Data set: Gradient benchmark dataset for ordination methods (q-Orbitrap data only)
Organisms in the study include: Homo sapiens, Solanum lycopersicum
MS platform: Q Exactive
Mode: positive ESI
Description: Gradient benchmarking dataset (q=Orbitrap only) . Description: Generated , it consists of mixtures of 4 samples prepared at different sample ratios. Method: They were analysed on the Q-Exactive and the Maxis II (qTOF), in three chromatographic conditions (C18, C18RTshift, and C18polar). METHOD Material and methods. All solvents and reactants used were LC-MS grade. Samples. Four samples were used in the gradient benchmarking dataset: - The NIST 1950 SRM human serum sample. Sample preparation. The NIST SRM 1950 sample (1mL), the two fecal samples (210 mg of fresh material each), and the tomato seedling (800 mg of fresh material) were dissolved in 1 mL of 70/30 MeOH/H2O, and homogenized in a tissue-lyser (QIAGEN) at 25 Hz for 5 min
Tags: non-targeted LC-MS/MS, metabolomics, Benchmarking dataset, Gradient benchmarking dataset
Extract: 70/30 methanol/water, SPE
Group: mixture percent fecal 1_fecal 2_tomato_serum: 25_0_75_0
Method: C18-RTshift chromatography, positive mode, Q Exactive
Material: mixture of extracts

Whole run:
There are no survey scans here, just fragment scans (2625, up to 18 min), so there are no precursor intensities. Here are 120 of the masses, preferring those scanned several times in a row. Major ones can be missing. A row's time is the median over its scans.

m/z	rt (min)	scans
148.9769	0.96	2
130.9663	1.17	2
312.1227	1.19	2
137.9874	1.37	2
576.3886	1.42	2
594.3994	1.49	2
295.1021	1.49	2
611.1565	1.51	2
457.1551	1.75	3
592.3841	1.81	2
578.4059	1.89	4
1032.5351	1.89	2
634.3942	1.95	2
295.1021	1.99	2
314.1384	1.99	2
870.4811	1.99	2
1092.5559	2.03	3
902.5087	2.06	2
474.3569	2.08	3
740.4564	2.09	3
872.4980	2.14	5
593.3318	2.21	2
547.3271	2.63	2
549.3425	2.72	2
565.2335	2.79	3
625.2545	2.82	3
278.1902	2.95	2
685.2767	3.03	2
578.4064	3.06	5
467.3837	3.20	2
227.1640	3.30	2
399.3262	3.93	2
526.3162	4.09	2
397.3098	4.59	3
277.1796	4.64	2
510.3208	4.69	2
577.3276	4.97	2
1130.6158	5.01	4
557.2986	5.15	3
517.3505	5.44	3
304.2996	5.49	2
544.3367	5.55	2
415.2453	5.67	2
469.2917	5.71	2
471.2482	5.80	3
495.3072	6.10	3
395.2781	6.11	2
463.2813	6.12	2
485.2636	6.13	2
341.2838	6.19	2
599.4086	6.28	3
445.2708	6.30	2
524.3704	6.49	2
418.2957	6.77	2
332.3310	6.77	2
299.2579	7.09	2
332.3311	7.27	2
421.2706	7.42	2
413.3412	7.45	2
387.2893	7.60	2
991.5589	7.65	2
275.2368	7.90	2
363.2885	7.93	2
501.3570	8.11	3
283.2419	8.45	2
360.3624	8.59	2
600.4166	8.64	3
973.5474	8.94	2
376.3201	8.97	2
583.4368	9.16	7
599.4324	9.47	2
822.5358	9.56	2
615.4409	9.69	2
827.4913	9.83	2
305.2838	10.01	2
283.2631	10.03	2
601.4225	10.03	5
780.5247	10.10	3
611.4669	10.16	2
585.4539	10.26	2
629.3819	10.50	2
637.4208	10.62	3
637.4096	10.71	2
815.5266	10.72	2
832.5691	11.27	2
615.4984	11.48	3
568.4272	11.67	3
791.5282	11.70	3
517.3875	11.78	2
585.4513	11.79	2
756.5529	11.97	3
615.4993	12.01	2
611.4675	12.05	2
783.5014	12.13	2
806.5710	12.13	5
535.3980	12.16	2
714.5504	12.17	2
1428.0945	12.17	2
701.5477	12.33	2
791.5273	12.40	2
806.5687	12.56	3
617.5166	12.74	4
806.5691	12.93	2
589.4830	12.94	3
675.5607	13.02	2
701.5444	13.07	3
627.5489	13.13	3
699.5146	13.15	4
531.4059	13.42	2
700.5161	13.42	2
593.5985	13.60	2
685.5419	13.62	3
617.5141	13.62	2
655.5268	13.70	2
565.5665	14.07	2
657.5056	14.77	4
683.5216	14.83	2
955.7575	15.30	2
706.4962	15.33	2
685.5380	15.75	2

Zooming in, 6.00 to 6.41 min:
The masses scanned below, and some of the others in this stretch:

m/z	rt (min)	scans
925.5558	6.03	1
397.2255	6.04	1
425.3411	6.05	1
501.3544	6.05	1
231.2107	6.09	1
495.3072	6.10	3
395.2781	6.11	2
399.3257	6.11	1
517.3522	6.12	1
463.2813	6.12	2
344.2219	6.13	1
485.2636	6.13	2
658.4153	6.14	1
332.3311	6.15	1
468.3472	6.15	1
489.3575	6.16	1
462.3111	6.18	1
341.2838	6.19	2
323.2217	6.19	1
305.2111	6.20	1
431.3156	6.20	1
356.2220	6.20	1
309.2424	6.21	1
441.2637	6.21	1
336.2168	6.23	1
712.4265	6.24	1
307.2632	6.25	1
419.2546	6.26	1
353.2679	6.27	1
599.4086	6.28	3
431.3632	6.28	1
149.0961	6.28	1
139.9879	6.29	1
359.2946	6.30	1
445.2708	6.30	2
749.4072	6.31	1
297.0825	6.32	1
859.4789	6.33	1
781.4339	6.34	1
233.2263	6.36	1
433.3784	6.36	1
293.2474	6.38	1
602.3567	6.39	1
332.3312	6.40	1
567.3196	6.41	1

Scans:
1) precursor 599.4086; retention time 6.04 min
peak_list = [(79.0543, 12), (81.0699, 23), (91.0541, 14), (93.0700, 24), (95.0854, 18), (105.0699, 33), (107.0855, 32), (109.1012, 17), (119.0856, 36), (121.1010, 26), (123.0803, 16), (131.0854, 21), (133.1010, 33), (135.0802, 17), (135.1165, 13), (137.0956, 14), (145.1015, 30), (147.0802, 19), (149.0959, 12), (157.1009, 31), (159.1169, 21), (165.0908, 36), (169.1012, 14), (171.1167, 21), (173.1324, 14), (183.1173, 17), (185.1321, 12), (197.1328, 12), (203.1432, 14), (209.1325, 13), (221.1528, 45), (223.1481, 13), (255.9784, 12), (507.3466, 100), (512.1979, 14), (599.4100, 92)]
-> Ion formula C40H55O4+; adduct and structure open.
Fragment ions:
  m/z 79.0543 C6H7+
  m/z 81.0699 C6H9+
  m/z 91.0541 C7H7+
  m/z 93.0700 C7H9+
  m/z 95.0854 C7H11+
  m/z 105.0699 C8H9+
  m/z 107.0855 C8H11+
  m/z 109.1012 C8H13+
  m/z 119.0856 C9H11+
  m/z 123.0803 C8H11O+
  m/z 131.0854 C10H11+
  m/z 135.0802 C9H11O+
  m/z 137.0956 C9H13O+
  m/z 145.1015 C11H13+
  m/z 147.0802 C10H11O+
  m/z 149.0959 C10H13O+
  m/z 157.1009 C12H13+
  m/z 159.1169 C12H15+
  m/z 165.0908 C10H13O2+
  m/z 169.1012 C13H13+
  m/z 171.1167 C13H15+
  m/z 173.1324 C13H17+
  m/z 183.1173 C14H15+
  m/z 185.1321 C14H17+
  m/z 197.1328 C15H17+
  m/z 203.1432 C14H19O+
  m/z 209.1325 C16H17+
  m/z 221.1528 C14H21O2+
  m/z 223.1481 C17H19+
  m/z 507.3466 C33H47O4+
  m/z 599.4100 C40H55O4+ (precursor)

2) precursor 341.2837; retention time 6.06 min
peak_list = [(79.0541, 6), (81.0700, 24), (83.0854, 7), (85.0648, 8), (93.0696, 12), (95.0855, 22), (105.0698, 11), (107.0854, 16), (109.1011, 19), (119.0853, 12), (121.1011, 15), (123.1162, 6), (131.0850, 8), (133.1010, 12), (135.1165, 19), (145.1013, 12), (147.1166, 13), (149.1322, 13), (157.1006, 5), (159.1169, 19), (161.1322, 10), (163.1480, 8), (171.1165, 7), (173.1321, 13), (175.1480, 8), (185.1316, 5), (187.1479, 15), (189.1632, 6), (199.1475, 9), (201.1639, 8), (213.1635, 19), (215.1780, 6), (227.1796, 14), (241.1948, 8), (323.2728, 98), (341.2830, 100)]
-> Ion formula C24H37O+; adduct and structure open. Class: Steroids and steroid derivatives.
Fragment ions:
  m/z 79.0541 C6H7+
  m/z 81.0700 C6H9+
  m/z 83.0854 C6H11+
  m/z 85.0648 C5H9O+
  m/z 93.0696 C7H9+
  m/z 95.0855 C7H11+
  m/z 105.0698 C8H9+
  m/z 107.0854 C8H11+
  m/z 109.1011 C8H13+
  m/z 119.0853 C9H11+
  m/z 131.0850 C10H11+
  m/z 145.1013 C11H13+
  m/z 149.1322 C11H17+
  m/z 157.1006 C12H13+
  m/z 159.1169 C12H15+
  m/z 161.1322 C12H17+
  m/z 163.1480 C12H19+
  m/z 171.1165 C13H15+
  m/z 173.1321 C13H17+
  m/z 175.1480 C13H19+
  m/z 185.1316 C14H17+
  m/z 187.1479 C14H19+
  m/z 189.1632 C14H21+
  m/z 199.1475 C15H19+
  m/z 201.1639 C15H21+
  m/z 213.1635 C16H21+
  m/z 227.1796 C17H23+
  m/z 241.1948 C18H25+
  m/z 323.2728 C24H35+
  m/z 341.2830 C24H37O+ (precursor)
Ranked candidates:
  0.04 CC(CCC=O)C1CCC2C3CCC4CC(O)CCC4(C)C3=CCC12C as [M+H-H2O]+
  0.03 CC(=O)CCCC1CCC2C3CC=C4CC(O)CCC4(C)C3CCC12C as [M+H-H2O]+
  0.03 Lithocholic acid, CC(CCC(=O)O)C1CCC2C3CCC4CC(O)CCC4(C)C3CCC12C as [M+H-2H2O]+
  0.90 other

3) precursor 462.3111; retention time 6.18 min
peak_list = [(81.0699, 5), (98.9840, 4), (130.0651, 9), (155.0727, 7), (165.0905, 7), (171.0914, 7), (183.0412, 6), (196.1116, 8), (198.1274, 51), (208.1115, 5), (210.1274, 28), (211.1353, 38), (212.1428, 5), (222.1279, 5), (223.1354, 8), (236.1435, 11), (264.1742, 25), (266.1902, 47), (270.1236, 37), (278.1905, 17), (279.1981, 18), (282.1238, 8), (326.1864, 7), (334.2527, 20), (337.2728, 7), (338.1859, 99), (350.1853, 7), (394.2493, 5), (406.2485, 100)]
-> [M+H]+ of echinulin (C29H39N3O2); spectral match. C=CC(C)(C)c1[nH]c2c(CC=C(C)C)cc(CC=C(C)C)cc2c1CC1NC(=O)C(C)NC1=O.
Fragment ions:
  m/z 130.0651 C9H8N+ indolylmethyl (quinolinium)
  m/z 171.0914 C11H11N2+
  m/z 196.1116 C14H14N+
  m/z 198.1274 C14H16N+
  m/z 208.1115 C15H14N+
  m/z 210.1274 C15H16N+
  m/z 211.1353 C15H17N+•
  m/z 212.1428 C15H18N+
  m/z 222.1279 C16H16N+
  m/z 236.1435 C17H18N+
  m/z 264.1742 C19H22N+
  m/z 266.1902 C19H24N+
  m/z 270.1236 C15H16N3O2+
  m/z 278.1905 C20H24N+
  m/z 279.1981 C20H25N+•
  m/z 282.1238 C16H16N3O2+
  m/z 326.1864 C19H24N3O2+
  m/z 334.2527 C24H32N+
  m/z 338.1859 C20H24N3O2+
  m/z 350.1853 C21H24N3O2+
  m/z 394.2493 C24H32N3O2+
  m/z 406.2485 C25H32N3O2+

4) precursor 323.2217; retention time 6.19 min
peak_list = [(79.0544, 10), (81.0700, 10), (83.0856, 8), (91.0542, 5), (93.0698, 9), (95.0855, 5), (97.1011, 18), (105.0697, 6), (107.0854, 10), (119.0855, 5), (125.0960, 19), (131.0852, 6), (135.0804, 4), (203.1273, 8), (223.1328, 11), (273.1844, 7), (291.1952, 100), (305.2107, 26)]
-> Ion formula C19H31O4+; adduct and structure open.
Fragment ions:
  m/z 79.0544 C6H7+
  m/z 81.0700 C6H9+
  m/z 83.0856 C6H11+
  m/z 91.0542 C7H7+
  m/z 93.0698 C7H9+
  m/z 95.0855 C7H11+
  m/z 97.1011 C7H13+
  m/z 105.0697 C8H9+
  m/z 107.0854 C8H11+
  m/z 119.0855 C9H11+
  m/z 125.0960 C8H13O+
  m/z 131.0852 C10H11+
  m/z 135.0804 C9H11O+
  m/z 203.1273 C10H19O4+
  m/z 223.1328 C13H19O3+
  m/z 273.1844 C18H25O2+
  m/z 291.1952 C18H27O3+
  m/z 305.2107 C19H29O3+

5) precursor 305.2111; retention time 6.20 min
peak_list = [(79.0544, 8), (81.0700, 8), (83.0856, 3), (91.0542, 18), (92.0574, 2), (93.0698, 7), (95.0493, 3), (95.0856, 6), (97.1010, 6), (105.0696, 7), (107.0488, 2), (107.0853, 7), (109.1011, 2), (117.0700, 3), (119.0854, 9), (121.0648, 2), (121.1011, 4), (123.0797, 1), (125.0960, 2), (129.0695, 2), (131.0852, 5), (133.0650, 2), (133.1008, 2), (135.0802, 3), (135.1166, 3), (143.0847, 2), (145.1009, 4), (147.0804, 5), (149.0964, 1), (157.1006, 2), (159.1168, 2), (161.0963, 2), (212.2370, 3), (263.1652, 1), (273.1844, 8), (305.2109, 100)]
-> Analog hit: FA 18:3;O2 | [M+H-H2O]+ | delta +12.0000 | +C. That gives C19H29O3+. The formula is firmer than the structure.
Fragment ions:
  m/z 79.0544 C6H7+
  m/z 81.0700 C6H9+
  m/z 83.0856 C6H11+
  m/z 91.0542 C7H7+
  m/z 93.0698 C7H9+
  m/z 95.0493 C6H7O+
  m/z 95.0856 C7H11+
  m/z 97.1010 C7H13+
  m/z 105.0696 C8H9+
  m/z 107.0488 C7H7O+
  m/z 107.0853 C8H11+
  m/z 109.1011 C8H13+
  m/z 117.0700 C9H9+
  m/z 119.0854 C9H11+
  m/z 121.0648 C8H9O+
  m/z 123.0797 C8H11O+
  m/z 125.0960 C8H13O+
  m/z 129.0695 C10H9+
  m/z 131.0852 C10H11+
  m/z 133.0650 C9H9O+
  m/z 135.0802 C9H11O+
  m/z 143.0847 C11H11+
  m/z 145.1009 C11H13+
  m/z 147.0804 C10H11O+
  m/z 149.0964 C10H13O+
  m/z 157.1006 C12H13+
  m/z 159.1168 C12H15+
  m/z 161.0963 C11H13O+
  m/z 305.2109 C19H29O3+ (precursor)

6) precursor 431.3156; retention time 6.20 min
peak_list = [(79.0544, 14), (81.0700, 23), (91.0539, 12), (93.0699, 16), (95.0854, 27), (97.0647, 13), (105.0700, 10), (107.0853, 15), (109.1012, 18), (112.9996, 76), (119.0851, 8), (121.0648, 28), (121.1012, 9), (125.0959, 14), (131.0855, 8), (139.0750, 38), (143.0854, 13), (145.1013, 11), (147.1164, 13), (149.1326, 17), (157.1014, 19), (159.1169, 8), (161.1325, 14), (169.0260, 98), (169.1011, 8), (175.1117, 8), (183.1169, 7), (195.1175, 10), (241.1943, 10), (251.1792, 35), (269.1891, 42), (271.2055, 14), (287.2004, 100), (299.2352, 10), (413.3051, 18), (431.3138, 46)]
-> Likely Ruscogenin, CC1CCC2(OC1)OC1CC3C4CC=C5CC(O)CC(O)C5(C)C4CCC3(C)C1C2C or a close isomer (C27H42O4, [M+H]+).
Fragment ions:
  m/z 79.0544 C6H7+
  m/z 81.0700 C6H9+
  m/z 91.0539 C7H7+
  m/z 93.0699 C7H9+
  m/z 95.0854 C7H11+
  m/z 97.0647 C6H9O+
  m/z 105.0700 C8H9+
  m/z 107.0853 C8H11+
  m/z 109.1012 C8H13+
  m/z 119.0851 C9H11+
  m/z 121.0648 C8H9O+
  m/z 125.0959 C8H13O+
  m/z 131.0855 C10H11+
  m/z 139.0750 C8H11O2+
  m/z 143.0854 C11H11+
  m/z 145.1013 C11H13+
  m/z 149.1326 C11H17+
  m/z 157.1014 C12H13+
  m/z 159.1169 C12H15+
  m/z 161.1325 C12H17+
  m/z 169.1011 C13H13+
  m/z 175.1117 C12H15O+
  m/z 183.1169 C14H15+
  m/z 195.1175 C15H15+
  m/z 241.1943 C18H25+
  m/z 269.1891 C19H25O+
  m/z 271.2055 C19H27O+
  m/z 287.2004 C19H27O2+
  m/z 413.3051 C27H41O3+
  m/z 431.3138 C27H43O4+ (precursor)
Ranked candidates for C27H42O4 [M+H]+:
  0.21 Ruscogenin, CC1CCC2(OC1)OC1CC3C4CC=C5CC(O)CC(O)C5(C)C4CCC3(C)C1C2C
  0.12 Yuccagenin, CC1CCC2(OC1)OC1CC3C4CC=C5CC(O)C(O)CC5(C)C4CCC3(C)C1C2C
  0.67 other

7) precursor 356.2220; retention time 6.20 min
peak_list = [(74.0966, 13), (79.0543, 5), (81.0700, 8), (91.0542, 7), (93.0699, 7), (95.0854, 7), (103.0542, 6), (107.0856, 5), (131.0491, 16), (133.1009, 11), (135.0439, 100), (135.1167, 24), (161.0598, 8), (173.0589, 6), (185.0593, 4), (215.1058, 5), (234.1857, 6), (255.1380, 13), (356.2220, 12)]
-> Ion formula C22H30NO3+; adduct and structure open.
Fragment ions:
  m/z 74.0966 C4H12N+
  m/z 79.0543 C6H7+
  m/z 81.0700 C6H9+
  m/z 91.0542 C7H7+
  m/z 93.0699 C7H9+
  m/z 95.0854 C7H11+
  m/z 103.0542 C8H7+
  m/z 107.0856 C8H11+
  m/z 131.0491 C9H7O+
  m/z 135.0439 C8H7O2+
  m/z 161.0598 C10H9O2+
  m/z 173.0589 C11H9O2+
  m/z 185.0593 C12H9O2+
  m/z 215.1058 C14H15O2+
  m/z 234.1857 C15H24NO+
  m/z 255.1380 C17H19O2+
  m/z 356.2220 C22H30NO3+ (precursor)

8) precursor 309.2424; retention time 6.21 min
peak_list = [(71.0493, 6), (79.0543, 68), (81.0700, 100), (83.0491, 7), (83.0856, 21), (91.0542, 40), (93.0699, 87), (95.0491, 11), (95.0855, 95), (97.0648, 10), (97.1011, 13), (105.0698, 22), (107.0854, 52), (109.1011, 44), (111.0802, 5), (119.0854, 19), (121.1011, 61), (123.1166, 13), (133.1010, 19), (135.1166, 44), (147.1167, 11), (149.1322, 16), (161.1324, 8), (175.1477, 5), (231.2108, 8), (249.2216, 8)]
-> Ion formula C19H33O3+; adduct and structure open.
Fragment ions:
  m/z 71.0493 C4H7O+
  m/z 79.0543 C6H7+
  m/z 81.0700 C6H9+
  m/z 83.0491 C5H7O+
  m/z 83.0856 C6H11+
  m/z 91.0542 C7H7+
  m/z 93.0699 C7H9+
  m/z 95.0491 C6H7O+
  m/z 95.0855 C7H11+
  m/z 97.0648 C6H9O+
  m/z 97.1011 C7H13+
  m/z 105.0698 C8H9+
  m/z 107.0854 C8H11+
  m/z 109.1011 C8H13+
  m/z 111.0802 C7H11O+
  m/z 119.0854 C9H11+
  m/z 149.1322 C11H17+
  m/z 161.1324 C12H17+
  m/z 175.1477 C13H19+
  m/z 231.2108 C17H27+
  m/z 249.2216 C17H29O+

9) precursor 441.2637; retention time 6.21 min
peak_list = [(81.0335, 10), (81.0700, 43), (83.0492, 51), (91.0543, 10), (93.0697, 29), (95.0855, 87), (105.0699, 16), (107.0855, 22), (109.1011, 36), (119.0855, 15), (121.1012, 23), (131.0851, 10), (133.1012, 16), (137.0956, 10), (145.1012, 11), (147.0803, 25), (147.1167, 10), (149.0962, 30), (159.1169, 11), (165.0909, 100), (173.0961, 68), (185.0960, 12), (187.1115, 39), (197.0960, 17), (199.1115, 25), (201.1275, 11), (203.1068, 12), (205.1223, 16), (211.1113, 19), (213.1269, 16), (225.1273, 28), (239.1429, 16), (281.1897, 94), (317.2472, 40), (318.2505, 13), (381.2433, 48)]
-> Ion formula C27H37O5+; adduct and structure open.
Fragment ions:
  m/z 81.0335 C5H5O+
  m/z 81.0700 C6H9+
  m/z 83.0492 C5H7O+
  m/z 91.0543 C7H7+
  m/z 93.0697 C7H9+
  m/z 95.0855 C7H11+
  m/z 105.0699 C8H9+
  m/z 107.0855 C8H11+
  m/z 109.1011 C8H13+
  m/z 119.0855 C9H11+
  m/z 131.0851 C10H11+
  m/z 137.0956 C9H13O+
  m/z 145.1012 C11H13+
  m/z 147.0803 C10H11O+
  m/z 149.0962 C10H13O+
  m/z 159.1169 C12H15+
  m/z 165.0909 C10H13O2+
  m/z 173.0961 C12H13O+
  m/z 185.0960 C13H13O+
  m/z 187.1115 C13H15O+
  m/z 197.0960 C14H13O+
  m/z 199.1115 C14H15O+
  m/z 201.1275 C14H17O+
  m/z 203.1068 C13H15O2+
  m/z 205.1223 C13H17O2+
  m/z 211.1113 C15H15O+
  m/z 213.1269 C15H17O+
  m/z 225.1273 C16H17O+
  m/z 239.1429 C17H19O+
  m/z 281.1897 C20H25O+
  m/z 317.2472 C21H33O2+
  m/z 381.2433 C25H33O3+

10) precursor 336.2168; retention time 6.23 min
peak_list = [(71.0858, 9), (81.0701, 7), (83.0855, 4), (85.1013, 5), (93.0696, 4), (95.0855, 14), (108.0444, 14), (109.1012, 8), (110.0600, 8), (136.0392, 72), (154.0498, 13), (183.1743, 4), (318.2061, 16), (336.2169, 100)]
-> Tentatively 5-(dodecanoylamino)-2-hydroxybenzoic acid, CCCCCCCCCCCC(=O)Nc1ccc(O)c(C(=O)O)c1 or a related isomer (C19H29NO4, [M+H]+). Class: Benzene and substituted derivatives.
Fragment ions:
  m/z 71.0858 C5H11+
  m/z 81.0701 C6H9+
  m/z 83.0855 C6H11+
  m/z 85.1013 C6H13+
  m/z 93.0696 C7H9+
  m/z 95.0855 C7H11+
  m/z 108.0444 C6H6NO+
  m/z 109.1012 C8H13+
  m/z 110.0600 C6H8NO+
  m/z 136.0392 C7H6NO2+
  m/z 154.0498 C7H8NO3+
  m/z 183.1743 C12H23O+
  m/z 318.2061 C19H28NO3+
  m/z 336.2169 C19H30NO4+ (precursor)
Ranked candidates for C19H29NO4 [M+H]+:
  0.46 5-(dodecanoylamino)-2-hydroxybenzoic acid, CCCCCCCCCCCC(=O)Nc1ccc(O)c(C(=O)O)c1
  0.54 other

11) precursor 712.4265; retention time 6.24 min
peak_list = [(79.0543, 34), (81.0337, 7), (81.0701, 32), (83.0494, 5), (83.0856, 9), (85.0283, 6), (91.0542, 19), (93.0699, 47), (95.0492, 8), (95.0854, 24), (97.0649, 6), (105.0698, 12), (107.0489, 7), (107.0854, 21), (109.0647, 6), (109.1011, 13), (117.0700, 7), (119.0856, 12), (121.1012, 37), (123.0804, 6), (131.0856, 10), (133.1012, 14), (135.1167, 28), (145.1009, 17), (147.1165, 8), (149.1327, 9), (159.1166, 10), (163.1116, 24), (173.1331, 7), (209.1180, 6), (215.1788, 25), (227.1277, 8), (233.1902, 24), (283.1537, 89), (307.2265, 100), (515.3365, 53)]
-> Ion C37H62NO12+, likely [M+NH4]+ of C37H58O12; structure open.
Fragment ions:
  m/z 79.0543 C6H7+
  m/z 81.0337 C5H5O+
  m/z 81.0701 C6H9+
  m/z 83.0494 C5H7O+
  m/z 83.0856 C6H11+
  m/z 85.0283 C4H5O2+
  m/z 91.0542 C7H7+
  m/z 93.0699 C7H9+
  m/z 95.0492 C6H7O+
  m/z 95.0854 C7H11+
  m/z 97.0649 C6H9O+
  m/z 105.0698 C8H9+
  m/z 107.0489 C7H7O+
  m/z 107.0854 C8H11+
  m/z 109.0647 C7H9O+
  m/z 109.1011 C8H13+
  m/z 117.0700 C9H9+
  m/z 119.0856 C9H11+
  m/z 123.0804 C8H11O+
  m/z 131.0856 C10H11+
  m/z 145.1009 C11H13+
  m/z 149.1327 C11H17+
  m/z 159.1166 C12H15+
  m/z 163.1116 C11H15O+
  m/z 173.1331 C13H17+
  m/z 209.1180 C12H17O3+
  m/z 215.1788 C16H23+
  m/z 227.1277 C12H19O4+
  m/z 233.1902 C16H25O+
  m/z 283.1537 C15H23O5+
  m/z 307.2265 C19H31O3+
  m/z 515.3365 C31H47O6+

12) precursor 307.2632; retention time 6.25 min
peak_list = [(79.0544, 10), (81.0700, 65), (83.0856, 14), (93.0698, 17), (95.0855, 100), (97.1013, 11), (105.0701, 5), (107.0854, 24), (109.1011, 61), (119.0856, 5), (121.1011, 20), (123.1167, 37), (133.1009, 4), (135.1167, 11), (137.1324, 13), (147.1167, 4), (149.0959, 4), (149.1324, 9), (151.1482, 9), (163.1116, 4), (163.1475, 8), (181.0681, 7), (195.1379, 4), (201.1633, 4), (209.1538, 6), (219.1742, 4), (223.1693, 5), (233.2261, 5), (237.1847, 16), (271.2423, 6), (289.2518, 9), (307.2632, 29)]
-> Ion C20H35O2+, likely [M+H]+ of C20H34O2; structure open.
Fragment ions:
  m/z 79.0544 C6H7+
  m/z 81.0700 C6H9+
  m/z 83.0856 C6H11+
  m/z 93.0698 C7H9+
  m/z 95.0855 C7H11+
  m/z 97.1013 C7H13+
  m/z 105.0701 C8H9+
  m/z 107.0854 C8H11+
  m/z 109.1011 C8H13+
  m/z 119.0856 C9H11+
  m/z 137.1324 C10H17+
  m/z 149.0959 C10H13O+
  m/z 149.1324 C11H17+
  m/z 151.1482 C11H19+
  m/z 163.1116 C11H15O+
  m/z 163.1475 C12H19+
  m/z 195.1379 C12H19O2+
  m/z 209.1538 C13H21O2+
  m/z 219.1742 C15H23O+
  m/z 223.1693 C14H23O2+
  m/z 233.2261 C17H29+
  m/z 237.1847 C15H25O2+
  m/z 271.2423 C20H31+
  m/z 289.2518 C20H33O+
  m/z 307.2632 C20H35O2+ (precursor)

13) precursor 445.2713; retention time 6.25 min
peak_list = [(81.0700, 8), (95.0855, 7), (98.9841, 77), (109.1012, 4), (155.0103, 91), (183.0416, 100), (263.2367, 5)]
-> Ion formula C23H42O6P+; adduct and structure open. This ion alone may not settle the call.
Fragment ions:
  m/z 81.0700 C6H9+
  m/z 95.0855 C7H11+
  m/z 98.9841 H4O4P+
  m/z 109.1012 C8H13+
  m/z 155.0103 C3H8O5P+
  m/z 183.0416 C5H12O5P+
  m/z 263.2367 C18H31O+

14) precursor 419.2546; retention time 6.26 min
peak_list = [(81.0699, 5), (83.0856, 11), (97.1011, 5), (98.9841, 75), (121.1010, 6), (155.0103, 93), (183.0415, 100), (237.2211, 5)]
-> Fragments with one fitting formula: 97.1011 C7H13+, 83.0856 C6H11+, 81.0699 C6H9+. Candidate ion formulas, none certain: C21H40O6P+, score 0.18.

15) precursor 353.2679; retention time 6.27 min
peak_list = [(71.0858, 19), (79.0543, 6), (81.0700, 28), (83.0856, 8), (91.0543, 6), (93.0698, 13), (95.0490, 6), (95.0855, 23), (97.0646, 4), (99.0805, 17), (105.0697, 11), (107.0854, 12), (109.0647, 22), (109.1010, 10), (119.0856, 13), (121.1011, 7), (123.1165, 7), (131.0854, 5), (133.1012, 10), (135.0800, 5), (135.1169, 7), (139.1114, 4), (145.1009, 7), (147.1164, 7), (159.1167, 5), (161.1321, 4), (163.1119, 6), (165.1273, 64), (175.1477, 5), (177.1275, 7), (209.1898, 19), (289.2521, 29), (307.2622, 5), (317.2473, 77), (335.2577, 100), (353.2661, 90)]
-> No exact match. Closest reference: FA 18:2;O ([M+H]+ 297.2424), shifted by +56.0262 (+C3H4O). Likely C21H36O4, observed as [M+H]+. Treat the relationship as a lead only.
Fragment ions:
  m/z 79.0543 C6H7+
  m/z 81.0700 C6H9+
  m/z 83.0856 C6H11+
  m/z 93.0698 C7H9+
  m/z 95.0855 C7H11+
  m/z 99.0805 C6H11O+
  m/z 105.0697 C8H9+
  m/z 107.0854 C8H11+
  m/z 109.1010 C8H13+
  m/z 119.0856 C9H11+
  m/z 131.0854 C10H11+
  m/z 135.0800 C9H11O+
  m/z 139.1114 C9H15O+
  m/z 145.1009 C11H13+
  m/z 159.1167 C12H15+
  m/z 161.1321 C12H17+
  m/z 163.1119 C11H15O+
  m/z 165.1273 C11H17O+
  m/z 175.1477 C13H19+
  m/z 177.1275 C12H17O+
  m/z 289.2521 C20H33O+
  m/z 307.2622 C20H35O2+
  m/z 317.2473 C21H33O2+
  m/z 335.2577 C21H35O3+
  m/z 353.2661 C21H37O4+ (precursor)

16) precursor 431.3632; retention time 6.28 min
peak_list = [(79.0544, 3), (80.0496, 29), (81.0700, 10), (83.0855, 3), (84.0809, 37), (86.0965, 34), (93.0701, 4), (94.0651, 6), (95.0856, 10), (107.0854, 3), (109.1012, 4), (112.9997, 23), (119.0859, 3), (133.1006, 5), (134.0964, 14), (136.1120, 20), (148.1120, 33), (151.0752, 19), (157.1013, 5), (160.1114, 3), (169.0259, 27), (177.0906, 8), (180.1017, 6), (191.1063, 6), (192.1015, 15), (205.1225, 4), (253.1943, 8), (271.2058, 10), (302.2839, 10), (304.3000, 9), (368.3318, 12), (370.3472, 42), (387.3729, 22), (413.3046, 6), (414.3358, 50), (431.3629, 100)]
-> Tentative composition C27H47N2O2+.
Fragment ions:
  m/z 79.0544 C6H7+
  m/z 80.0496 C5H6N+
  m/z 81.0700 C6H9+
  m/z 83.0855 C6H11+
  m/z 84.0809 C5H10N+
  m/z 86.0965 C5H12N+
  m/z 93.0701 C7H9+
  m/z 94.0651 C6H8N+
  m/z 95.0856 C7H11+
  m/z 107.0854 C8H11+
  m/z 109.1012 C8H13+
  m/z 119.0859 C9H11+
  m/z 134.0964 C9H12N+
  m/z 136.1120 C9H14N+
  m/z 148.1120 C10H14N+
  m/z 151.0752 C9H11O2+
  m/z 157.1013 C12H13+
  m/z 160.1114 C11H14N+
  m/z 177.0906 C11H13O2+
  m/z 180.1017 C10H14NO2+
  m/z 191.1063 C12H15O2+
  m/z 192.1015 C11H14NO2+
  m/z 205.1225 C13H17O2+
  m/z 271.2058 C19H27O+
  m/z 302.2839 C21H36N+
  m/z 304.3000 C21H38N+
  m/z 368.3318 C26H42N+
  m/z 370.3472 C26H44N+
  m/z 387.3729 C26H47N2+
  m/z 414.3358 C27H44NO2+
  m/z 431.3629 C27H47N2O2+ (precursor)

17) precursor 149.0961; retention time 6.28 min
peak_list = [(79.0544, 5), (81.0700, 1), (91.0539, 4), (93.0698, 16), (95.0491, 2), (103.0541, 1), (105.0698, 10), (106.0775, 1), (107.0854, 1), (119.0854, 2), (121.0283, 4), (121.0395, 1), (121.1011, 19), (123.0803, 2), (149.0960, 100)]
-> Ion formula C10H13O+; adduct and structure open.
Fragment ions:
  m/z 79.0544 C6H7+
  m/z 81.0700 C6H9+
  m/z 91.0539 C7H7+
  m/z 93.0698 C7H9+
  m/z 95.0491 C6H7O+
  m/z 103.0541 C8H7+
  m/z 105.0698 C8H9+
  m/z 107.0854 C8H11+
  m/z 119.0854 C9H11+
  m/z 123.0803 C8H11O+
  m/z 149.0960 C10H13O+ (precursor)

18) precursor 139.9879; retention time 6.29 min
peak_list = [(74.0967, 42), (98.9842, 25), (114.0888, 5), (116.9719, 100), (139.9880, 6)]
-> Reads as inorganic or metal-containing ion.

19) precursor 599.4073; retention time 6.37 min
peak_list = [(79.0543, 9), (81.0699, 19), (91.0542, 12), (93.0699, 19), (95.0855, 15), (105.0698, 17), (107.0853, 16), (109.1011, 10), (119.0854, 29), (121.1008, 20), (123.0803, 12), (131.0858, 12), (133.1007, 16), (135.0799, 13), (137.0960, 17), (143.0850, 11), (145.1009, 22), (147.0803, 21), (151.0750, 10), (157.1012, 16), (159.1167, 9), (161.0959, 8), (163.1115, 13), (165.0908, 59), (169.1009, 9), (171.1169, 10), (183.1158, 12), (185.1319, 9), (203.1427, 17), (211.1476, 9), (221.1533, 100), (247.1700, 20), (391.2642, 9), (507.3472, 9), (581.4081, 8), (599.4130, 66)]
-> Fragments with one fitting formula: 171.1169 C13H15+, 169.1009 C13H13+, 163.1115 C11H15O+, 159.1167 C12H15+, 157.1012 C12H13+, 145.1009 C11H13+, 143.0850 C11H11+, 137.0960 C9H13O+, 135.0799 C9H11O+, 131.0858 C10H11+, 123.0803 C8H11O+, 119.0854 C9H11+, 109.1011 C8H13+, 107.0853 C8H11+, 105.0698 C8H9+, 95.0855 C7H11+, 93.0699 C7H9+, 91.0542 C7H7+, 81.0699 C6H9+, 79.0543 C6H7+. Candidate ion formulas, none certain: C40H55O4+, score 0.14. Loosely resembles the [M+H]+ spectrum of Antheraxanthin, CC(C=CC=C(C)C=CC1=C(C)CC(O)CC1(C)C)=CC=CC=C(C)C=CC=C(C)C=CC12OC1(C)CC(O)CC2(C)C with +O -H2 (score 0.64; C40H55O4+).

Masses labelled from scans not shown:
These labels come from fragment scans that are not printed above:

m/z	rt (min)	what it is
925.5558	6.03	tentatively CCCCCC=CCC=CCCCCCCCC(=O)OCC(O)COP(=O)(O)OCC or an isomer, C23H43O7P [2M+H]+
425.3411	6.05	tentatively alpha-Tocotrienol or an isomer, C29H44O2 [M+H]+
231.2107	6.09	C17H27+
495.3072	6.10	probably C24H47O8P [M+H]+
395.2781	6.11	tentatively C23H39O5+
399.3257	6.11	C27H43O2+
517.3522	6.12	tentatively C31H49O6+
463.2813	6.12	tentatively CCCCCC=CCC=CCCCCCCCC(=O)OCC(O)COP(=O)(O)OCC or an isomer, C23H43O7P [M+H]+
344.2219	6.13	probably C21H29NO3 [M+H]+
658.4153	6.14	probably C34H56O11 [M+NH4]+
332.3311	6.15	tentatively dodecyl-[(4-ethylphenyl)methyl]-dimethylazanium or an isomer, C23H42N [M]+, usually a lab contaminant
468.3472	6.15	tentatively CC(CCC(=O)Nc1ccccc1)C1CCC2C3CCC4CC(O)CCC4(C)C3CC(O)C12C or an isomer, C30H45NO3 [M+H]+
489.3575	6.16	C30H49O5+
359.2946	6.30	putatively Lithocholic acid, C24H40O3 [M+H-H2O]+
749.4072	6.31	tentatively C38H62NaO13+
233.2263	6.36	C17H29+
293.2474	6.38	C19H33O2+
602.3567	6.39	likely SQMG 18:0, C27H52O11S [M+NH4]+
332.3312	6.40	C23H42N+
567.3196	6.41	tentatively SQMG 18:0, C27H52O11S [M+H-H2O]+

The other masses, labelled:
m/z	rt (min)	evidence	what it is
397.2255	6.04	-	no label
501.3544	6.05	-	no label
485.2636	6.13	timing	probably [M+Na]+ of the molecule that gives 463.2813 (tentatively CCCCCC=CCC=CCCCCCCCC(=O)OCC(O)COP(=O)(O)OCC or an isomer)
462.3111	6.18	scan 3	putatively echinulin, C29H39N3O2 [M+H]+
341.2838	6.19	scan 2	C24H37O+
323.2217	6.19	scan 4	C19H31O4+
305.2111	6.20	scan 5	C19H29O3+
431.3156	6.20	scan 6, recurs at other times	likely Ruscogenin or an isomer, C27H42O4 [M+H]+ (perhaps background, or a peak's tail)
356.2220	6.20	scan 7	C22H30NO3+
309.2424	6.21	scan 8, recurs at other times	C19H33O3+ (perhaps background, or a peak's tail)
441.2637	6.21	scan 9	C27H37O5+
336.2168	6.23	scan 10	tentatively 5-(dodecanoylamino)-2-hydroxybenzoic acid or an isomer, C19H29NO4 [M+H]+
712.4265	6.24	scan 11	probably C37H58O12 [M+NH4]+
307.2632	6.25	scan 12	probably C20H34O2 [M+H]+
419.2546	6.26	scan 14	no label
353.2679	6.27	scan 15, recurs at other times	probably C21H36O4 [M+H]+ (perhaps background, or a peak's tail)
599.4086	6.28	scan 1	C40H55O4+
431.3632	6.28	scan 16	tentatively C27H47N2O2+
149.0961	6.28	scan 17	C10H13O+
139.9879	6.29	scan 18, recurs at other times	probably an inorganic or metal-containing ion (perhaps background, or a peak's tail)
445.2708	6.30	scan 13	probably C23H42O6P+
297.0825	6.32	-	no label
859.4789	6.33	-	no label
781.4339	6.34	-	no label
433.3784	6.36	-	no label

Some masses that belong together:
- At 6.12 min, 2 masses probably come from one molecule, tentatively CCCCCC=CCC=CCCCCCCCC(=O)OCC(O)COP(=O)(O)OCC or an isomer (C23H43O7P): 463.2813 [M+H]+ and 485.2636 [M+Na]+.